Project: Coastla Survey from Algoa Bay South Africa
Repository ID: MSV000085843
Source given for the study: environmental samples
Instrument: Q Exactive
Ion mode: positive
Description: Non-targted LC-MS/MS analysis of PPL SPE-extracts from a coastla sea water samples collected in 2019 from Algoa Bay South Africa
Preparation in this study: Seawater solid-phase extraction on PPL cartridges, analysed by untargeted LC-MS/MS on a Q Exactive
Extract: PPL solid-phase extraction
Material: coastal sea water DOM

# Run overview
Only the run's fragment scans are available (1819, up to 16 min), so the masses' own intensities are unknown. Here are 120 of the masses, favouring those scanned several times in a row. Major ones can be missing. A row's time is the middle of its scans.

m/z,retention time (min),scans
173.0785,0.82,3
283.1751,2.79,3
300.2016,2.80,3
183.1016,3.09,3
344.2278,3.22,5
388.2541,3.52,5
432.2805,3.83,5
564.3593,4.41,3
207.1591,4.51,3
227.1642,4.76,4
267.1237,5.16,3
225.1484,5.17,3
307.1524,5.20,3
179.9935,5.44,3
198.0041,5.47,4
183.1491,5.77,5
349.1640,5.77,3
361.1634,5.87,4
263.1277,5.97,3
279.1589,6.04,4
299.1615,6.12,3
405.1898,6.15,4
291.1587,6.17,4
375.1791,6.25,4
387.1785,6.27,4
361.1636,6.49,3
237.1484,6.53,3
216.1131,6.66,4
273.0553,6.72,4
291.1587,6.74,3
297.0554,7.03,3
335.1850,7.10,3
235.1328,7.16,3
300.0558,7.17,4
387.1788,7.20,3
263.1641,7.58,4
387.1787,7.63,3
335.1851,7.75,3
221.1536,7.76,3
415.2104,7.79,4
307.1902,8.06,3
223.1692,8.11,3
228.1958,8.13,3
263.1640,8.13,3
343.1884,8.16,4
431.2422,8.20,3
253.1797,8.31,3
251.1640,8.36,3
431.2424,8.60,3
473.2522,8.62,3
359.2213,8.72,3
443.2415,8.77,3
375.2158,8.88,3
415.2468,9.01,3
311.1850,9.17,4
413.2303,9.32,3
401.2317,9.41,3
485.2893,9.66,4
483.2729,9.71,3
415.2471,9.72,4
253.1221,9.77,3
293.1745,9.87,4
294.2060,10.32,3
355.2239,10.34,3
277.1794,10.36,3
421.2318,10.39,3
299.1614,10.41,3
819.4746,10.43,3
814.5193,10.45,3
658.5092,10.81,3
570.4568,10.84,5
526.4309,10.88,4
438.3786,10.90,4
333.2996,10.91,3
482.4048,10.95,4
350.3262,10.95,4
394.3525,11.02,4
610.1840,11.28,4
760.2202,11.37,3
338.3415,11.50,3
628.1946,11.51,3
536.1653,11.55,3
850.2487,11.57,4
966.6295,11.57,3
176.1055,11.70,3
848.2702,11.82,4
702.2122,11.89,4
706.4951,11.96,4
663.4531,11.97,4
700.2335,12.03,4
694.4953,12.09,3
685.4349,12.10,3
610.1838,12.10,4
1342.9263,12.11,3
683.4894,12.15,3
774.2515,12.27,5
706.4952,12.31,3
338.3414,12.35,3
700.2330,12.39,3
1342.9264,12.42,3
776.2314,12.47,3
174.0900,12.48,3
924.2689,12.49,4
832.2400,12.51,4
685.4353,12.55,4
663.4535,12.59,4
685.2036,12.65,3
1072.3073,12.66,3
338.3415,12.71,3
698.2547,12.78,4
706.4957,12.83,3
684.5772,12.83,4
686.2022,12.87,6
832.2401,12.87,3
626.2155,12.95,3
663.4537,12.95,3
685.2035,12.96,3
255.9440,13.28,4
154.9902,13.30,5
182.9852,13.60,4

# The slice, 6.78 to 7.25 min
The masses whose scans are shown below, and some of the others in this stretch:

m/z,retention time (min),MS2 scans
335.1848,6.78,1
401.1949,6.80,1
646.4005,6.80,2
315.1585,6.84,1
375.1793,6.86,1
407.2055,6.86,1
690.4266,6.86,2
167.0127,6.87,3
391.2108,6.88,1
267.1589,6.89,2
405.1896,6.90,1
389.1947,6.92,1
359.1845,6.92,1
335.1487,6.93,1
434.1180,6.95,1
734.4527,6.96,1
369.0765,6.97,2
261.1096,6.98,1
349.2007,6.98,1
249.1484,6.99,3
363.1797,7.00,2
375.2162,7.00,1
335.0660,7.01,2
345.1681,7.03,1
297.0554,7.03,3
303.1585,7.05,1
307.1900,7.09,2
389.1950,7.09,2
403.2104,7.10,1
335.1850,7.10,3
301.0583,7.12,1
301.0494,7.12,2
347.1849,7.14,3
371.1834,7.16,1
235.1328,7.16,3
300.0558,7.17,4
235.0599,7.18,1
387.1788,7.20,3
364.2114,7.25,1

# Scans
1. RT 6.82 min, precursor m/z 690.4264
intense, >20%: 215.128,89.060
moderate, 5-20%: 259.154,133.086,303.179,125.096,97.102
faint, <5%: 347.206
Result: Likely formula C31H60O15 ([M+NH4]+, ion C31H64NO15+).
Chance of each structure for C31H60O15 [M+NH4]+: O=C(O)CCCCCCCC(=O)OCCOCCOCCOCCOCCOCCOCCOCCOCCOCCOCCO (in silico): 0.20 | something else: 0.80
Peak assignments: 347.206: C17H31O7+ | 215.128: C11H19O4+ | 125.096: C8H13O+ | 97.102: C7H13+ | 89.060: C4H9O2+

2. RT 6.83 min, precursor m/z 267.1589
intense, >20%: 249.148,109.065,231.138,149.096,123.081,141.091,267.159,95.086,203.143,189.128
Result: Composition C15H23O4+; not identified further.
Peak assignments: 267.159: precursor | 249.148: C15H21O3+ (H2O lost) | 231.138: C15H19O2+ (2 H2O lost) | 203.143: C14H19O+ (CH2O2 + H2O lost) | 189.128: C13H17O+ (C2H6O3 lost) | 149.096: C10H13O+ | 141.091: C8H13O2+ | 123.081: C8H11O+ | 109.065: C7H9O+ | 95.086: C7H11+

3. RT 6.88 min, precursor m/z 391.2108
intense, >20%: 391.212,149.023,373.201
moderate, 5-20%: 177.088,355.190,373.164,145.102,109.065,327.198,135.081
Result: Composition C22H31O6+; not identified further.
Peak assignments: 391.212: precursor | 373.201: C22H29O5+ (H2O lost) | 149.023: C8H5O3+ | 109.065: C7H9O+

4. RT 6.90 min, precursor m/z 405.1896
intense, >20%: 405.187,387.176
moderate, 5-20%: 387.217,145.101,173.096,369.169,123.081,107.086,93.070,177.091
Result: Losses from the precursor: 2 H2O to 369.169. Fragments with one fitting formula: 123.081 C8H11O+, 107.086 C8H11+, 93.070 C7H9+.

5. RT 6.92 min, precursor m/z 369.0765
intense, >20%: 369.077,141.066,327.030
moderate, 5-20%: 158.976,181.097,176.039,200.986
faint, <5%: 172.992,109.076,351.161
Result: Likely formula C17H18Cl2N2O3 ([M+H]+, ion C17H19Cl2N2O3+).
Peak assignments: 369.077: precursor | 327.030: C14H13Cl2N2O3+ (C3H6 lost) | 181.097: C9H13N2O2+ | 176.039: C11H9Cl+• | 172.992: C8H7Cl2+ | 158.976: C7H5Cl2+ | 141.066: C6H9N2O2+ | 109.076: C6H9N2+

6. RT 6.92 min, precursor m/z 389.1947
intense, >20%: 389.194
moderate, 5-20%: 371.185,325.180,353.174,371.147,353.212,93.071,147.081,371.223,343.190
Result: Losses from the precursor: H2O to 371.185, 2 H2O to 353.174, CH2O2 to 343.190, CH2O2 + H2O to 325.180. Candidate ion formulas, none certain: C22H29O6+ 0.87. Under C22H29O6+: fragments: 371.185 C22H27O5+, 353.174 C22H25O4+, 343.190 C21H27O4+, 325.180 C21H25O3+, 147.081 C10H11O+, 93.071 C7H9+. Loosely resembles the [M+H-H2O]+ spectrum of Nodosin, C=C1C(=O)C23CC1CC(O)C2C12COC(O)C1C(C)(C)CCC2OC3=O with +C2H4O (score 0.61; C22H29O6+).

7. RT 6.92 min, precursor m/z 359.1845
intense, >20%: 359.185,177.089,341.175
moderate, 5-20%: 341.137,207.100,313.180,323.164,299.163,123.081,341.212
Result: Tentative composition C21H27O5+.
Peak assignments: 359.185: precursor | 341.175: C21H25O4+ (H2O lost) | 323.164: C21H23O3+ (2 H2O lost) | 313.180: C20H25O3+ (CH2O2 lost) | 123.081: C8H11O+

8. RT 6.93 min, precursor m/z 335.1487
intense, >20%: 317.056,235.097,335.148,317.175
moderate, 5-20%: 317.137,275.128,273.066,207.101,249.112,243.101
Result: Tentative composition C18H23O6+.

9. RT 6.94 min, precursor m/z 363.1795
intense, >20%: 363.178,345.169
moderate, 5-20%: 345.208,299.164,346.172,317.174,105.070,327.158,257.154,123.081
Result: Losses from the precursor: H2O to 345.169, CH2O2 to 317.174, CH2O2 + H2O to 299.164. Fragments with one fitting formula: 123.081 C8H11O+, 105.070 C8H9+.

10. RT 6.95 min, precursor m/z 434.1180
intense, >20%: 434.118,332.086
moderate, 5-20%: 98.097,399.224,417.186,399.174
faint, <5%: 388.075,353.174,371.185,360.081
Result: Fragments with one fitting formula: 98.097 C6H12N+.

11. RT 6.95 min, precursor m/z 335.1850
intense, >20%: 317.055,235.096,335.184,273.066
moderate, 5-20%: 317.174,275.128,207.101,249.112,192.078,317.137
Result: Tentative composition C19H27O5+.

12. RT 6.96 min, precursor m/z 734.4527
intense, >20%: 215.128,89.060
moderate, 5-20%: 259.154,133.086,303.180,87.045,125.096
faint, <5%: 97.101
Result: Likely formula C33H64O16 ([M+NH4]+, ion C33H68NO16+).
Peak assignments: 303.180: C15H27O6+ | 259.154: C13H23O5+ | 215.128: C11H19O4+ | 125.096: C8H13O+ | 97.101: C7H13+ | 89.060: C4H9O2+ | 87.045: C4H7O2+

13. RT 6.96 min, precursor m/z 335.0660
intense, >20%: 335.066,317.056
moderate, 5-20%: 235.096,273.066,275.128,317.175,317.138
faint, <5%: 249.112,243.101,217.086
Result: Losses from the precursor: H2O to 317.056. Candidate ion formulas, none certain: C15H17ClNaO5+ 0.18.

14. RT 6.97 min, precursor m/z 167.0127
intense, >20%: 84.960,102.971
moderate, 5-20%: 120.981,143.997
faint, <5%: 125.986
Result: Reads as inorganic or metal-containing ion.

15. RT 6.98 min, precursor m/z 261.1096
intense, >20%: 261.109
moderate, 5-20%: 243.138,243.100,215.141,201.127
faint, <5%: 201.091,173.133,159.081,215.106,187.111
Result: Likely formula C13H18O4 ([M+Na]+, ion C13H18NaO4+).
Peak assignments: 261.109: precursor | 243.100: C13H16NaO3+ (H2O lost) | 201.091: C13H13O2+ | 187.111: C13H15O+ | 159.081: C11H11O+

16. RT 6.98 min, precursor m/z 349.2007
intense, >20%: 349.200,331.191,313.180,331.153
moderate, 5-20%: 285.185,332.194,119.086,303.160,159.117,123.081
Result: Likely formula C20H28O5 ([M+H]+, ion C20H29O5+).
Peak assignments: 349.200: precursor | 331.191: C20H27O4+ (H2O lost) | 313.180: C20H25O3+ (2 H2O lost) | 303.160: C18H23O4+ (C2H6O lost) | 285.185: C19H25O2+ (CH2O2 + H2O lost) | 123.081: C8H11O+ | 119.086: C9H11+

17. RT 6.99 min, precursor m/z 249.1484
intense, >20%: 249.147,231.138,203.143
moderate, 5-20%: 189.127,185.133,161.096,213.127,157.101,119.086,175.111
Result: Losses from the precursor: H2O to 231.138, CH2O2 to 203.143, C2H4O2 to 189.127, CH2O2 + H2O to 185.133. Fragments with one fitting formula: 161.096 C11H13O+, 119.086 C9H11+.

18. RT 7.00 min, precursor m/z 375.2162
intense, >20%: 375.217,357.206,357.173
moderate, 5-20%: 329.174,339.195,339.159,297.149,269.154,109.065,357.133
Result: Composition C22H31O5+; not identified further.
Peak assignments: 375.217: precursor | 357.206: C22H29O4+ (H2O lost) | 339.195: C22H27O3+ (2 H2O lost) | 329.174: C20H25O4+ (C2H6O lost) | 297.149: C19H21O3+ | 269.154: C18H21O2+ | 109.065: C7H9O+

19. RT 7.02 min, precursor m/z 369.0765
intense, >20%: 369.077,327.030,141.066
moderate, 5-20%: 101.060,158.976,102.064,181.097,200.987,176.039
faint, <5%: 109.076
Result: Likely formula C17H18Cl2N2O3 ([M+H]+, ion C17H19Cl2N2O3+).
Peak assignments: 369.077: precursor | 327.030: C14H13Cl2N2O3+ (C3H6 lost) | 200.987: C9H7Cl2O+ | 181.097: C9H13N2O2+ | 176.039: C11H9Cl+• | 158.976: C7H5Cl2+ | 141.066: C6H9N2O2+ | 109.076: C6H9N2+ | 101.060: C5H9O2+

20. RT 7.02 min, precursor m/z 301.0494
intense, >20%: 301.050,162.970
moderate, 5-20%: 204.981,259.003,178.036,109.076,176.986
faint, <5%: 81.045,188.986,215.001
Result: Losses from the precursor: C3H6 to 259.003. Fragments with one fitting formula: 109.076 C6H9N2+, 81.045 C4H5N2+.

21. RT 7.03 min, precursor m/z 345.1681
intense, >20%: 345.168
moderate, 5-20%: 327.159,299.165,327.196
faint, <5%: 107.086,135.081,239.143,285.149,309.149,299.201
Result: Losses from the precursor: H2O to 327.159, 2 H2O to 309.149. Fragments with one fitting formula: 107.086 C8H11+.

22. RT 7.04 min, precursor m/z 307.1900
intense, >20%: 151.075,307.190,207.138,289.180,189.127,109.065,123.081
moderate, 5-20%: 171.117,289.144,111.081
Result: Composition C18H27O4+; not identified further.
Peak assignments: 307.190: precursor | 289.180: C18H25O3+ (H2O lost) | 207.138: C13H19O2+ | 189.127: C13H17O+ | 171.117: C13H15+ | 151.075: C9H11O2+ | 123.081: C8H11O+ | 111.081: C7H11O+ | 109.065: C7H9O+

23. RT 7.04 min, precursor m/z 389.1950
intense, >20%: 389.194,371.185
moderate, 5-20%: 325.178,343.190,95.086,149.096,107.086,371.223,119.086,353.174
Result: Losses from the precursor: H2O to 371.185, 2 H2O to 353.174, CH2O2 to 343.190. Fragments with one fitting formula: 149.096 C10H13O+, 119.086 C9H11+, 107.086 C8H11+, 95.086 C7H11+. Candidate ion formulas, none certain: C17H30ClN4O4+ 0.13.

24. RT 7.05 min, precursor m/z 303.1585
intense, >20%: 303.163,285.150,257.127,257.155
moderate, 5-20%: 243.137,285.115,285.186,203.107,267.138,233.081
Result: Losses from the precursor: H2O to 285.150, 2 H2O to 267.138, CH2O2 to 257.155, C2H4O2 to 243.137.

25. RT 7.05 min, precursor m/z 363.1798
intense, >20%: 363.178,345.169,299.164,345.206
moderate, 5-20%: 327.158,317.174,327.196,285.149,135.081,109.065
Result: Losses from the precursor: CH2O2 to 317.174, CH2O2 + H2O to 299.164. Fragments with one fitting formula: 109.065 C7H9O+.

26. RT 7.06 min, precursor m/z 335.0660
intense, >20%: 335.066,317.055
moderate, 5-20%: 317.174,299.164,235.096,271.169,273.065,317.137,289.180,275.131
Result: Losses from the precursor: H2O to 317.055.

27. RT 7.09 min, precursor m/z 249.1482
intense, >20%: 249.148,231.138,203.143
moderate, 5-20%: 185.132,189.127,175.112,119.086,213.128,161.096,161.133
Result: Likely formula C15H20O3 ([M+H]+, ion C15H21O3+).
Peak assignments: 249.148: precursor | 231.138: C15H19O2+ (H2O lost) | 213.128: C15H17O+ (2 H2O lost) | 203.143: C14H19O+ (CH2O2 lost) | 189.127: C13H17O+ (C2H4O2 lost) | 185.132: C14H17+ (CH2O2 + H2O lost) | 175.112: C12H15O+ (C3H6O2 lost) | 161.133: C12H17+ (C3H4O3 lost) | 161.096: C11H13O+ (C4H8O2 lost) | 119.086: C9H11+

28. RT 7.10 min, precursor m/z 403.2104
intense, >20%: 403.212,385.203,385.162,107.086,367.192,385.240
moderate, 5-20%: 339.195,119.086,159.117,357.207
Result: Tentative composition C23H31O6+.
Peak assignments: 403.212: precursor | 385.203: C23H29O5+ (H2O lost) | 367.192: C23H27O4+ (2 H2O lost) | 357.207: C22H29O4+ (CH2O2 lost) | 339.195: C22H27O3+ (CH2O2 + H2O lost) | 119.086: C9H11+ | 107.086: C8H11+

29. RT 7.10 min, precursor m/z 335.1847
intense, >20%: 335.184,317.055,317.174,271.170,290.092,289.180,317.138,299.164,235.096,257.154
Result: Tentative composition C19H27O5+.
Peak assignments: 335.184: precursor | 299.164: C19H23O3+ (2 H2O lost) | 289.180: C18H25O3+ (CH2O2 lost) | 271.170: C18H23O2+ (CH2O2 + H2O lost) | 257.154: C17H21O2+ (C2H6O3 lost)

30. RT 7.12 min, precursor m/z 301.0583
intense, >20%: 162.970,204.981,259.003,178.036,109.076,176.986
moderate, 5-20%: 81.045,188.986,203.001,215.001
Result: Fragments with one fitting formula: 109.076 C6H9N2+, 81.045 C4H5N2+.

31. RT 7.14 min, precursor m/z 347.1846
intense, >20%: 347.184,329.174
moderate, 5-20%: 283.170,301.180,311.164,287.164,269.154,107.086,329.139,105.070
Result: Losses from the precursor: H2O to 329.174, 2 H2O to 311.164, CH2O2 to 301.180, CH2O2 + H2O to 283.170. Fragments with one fitting formula: 107.086 C8H11+, 105.070 C8H9+.

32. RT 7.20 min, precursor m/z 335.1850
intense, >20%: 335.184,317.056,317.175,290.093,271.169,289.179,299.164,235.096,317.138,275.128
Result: Tentative composition C19H27O5+.
Peak assignments: 335.184: precursor | 317.175: C19H25O4+ (H2O lost) | 299.164: C19H23O3+ (2 H2O lost) | 275.128: C16H19O4+ (C3H8O lost) | 271.169: C18H23O2+ (CH2O2 + H2O lost)

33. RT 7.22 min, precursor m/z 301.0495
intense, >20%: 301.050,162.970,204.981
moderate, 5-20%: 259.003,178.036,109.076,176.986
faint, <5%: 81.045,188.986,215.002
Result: Losses from the precursor: C3H6 to 259.003. Fragments with one fitting formula: 109.076 C6H9N2+, 81.045 C4H5N2+.

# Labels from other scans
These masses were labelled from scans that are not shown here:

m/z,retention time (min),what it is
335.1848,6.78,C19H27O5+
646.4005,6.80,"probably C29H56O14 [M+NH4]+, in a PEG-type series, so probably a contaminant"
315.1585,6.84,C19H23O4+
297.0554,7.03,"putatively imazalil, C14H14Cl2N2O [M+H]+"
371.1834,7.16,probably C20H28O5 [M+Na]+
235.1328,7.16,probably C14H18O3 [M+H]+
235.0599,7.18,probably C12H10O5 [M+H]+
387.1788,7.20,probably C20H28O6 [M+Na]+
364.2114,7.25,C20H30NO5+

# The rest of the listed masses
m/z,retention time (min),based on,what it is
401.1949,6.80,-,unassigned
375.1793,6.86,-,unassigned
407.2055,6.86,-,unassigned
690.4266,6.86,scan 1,"probably C31H60O15 [M+NH4]+, in a PEG-type series, so probably a contaminant"
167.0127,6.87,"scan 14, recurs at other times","probably an inorganic or metal-containing ion (perhaps background, or a peak's tail)"
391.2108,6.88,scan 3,C22H31O6+
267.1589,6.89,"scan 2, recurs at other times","C15H23O4+ (perhaps background, or a peak's tail)"
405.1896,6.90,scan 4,unassigned
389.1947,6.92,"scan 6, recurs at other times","unassigned (perhaps background, or a peak's tail)"
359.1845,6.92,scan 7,tentatively C21H27O5+
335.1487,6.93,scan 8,tentatively C18H23O6+
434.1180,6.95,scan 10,unassigned
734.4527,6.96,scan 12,"probably C33H64O16 [M+NH4]+, in a PEG-type series, so probably a contaminant"
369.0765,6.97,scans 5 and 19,probably C17H18Cl2N2O3 [M+H]+
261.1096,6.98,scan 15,probably C13H18O4 [M+Na]+
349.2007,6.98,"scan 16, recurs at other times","probably C20H28O5 [M+H]+ (perhaps background, or a peak's tail)"
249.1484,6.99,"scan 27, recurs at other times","probably C15H20O3 [M+H]+ (perhaps background, or a peak's tail)"
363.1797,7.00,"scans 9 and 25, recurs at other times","unassigned (perhaps background, or a peak's tail)"
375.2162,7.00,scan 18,C22H31O5+
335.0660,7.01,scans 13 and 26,unassigned
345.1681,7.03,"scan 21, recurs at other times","unassigned (perhaps background, or a peak's tail)"
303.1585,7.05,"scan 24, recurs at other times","unassigned (perhaps background, or a peak's tail)"
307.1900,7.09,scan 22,C18H27O4+
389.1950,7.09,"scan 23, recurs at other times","unassigned (perhaps background, or a peak's tail)"
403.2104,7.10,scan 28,tentatively C23H31O6+
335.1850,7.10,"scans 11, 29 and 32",tentatively C19H27O5+
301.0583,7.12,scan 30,unassigned
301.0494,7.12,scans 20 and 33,unassigned
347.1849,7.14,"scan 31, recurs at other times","unassigned (perhaps background, or a peak's tail)"
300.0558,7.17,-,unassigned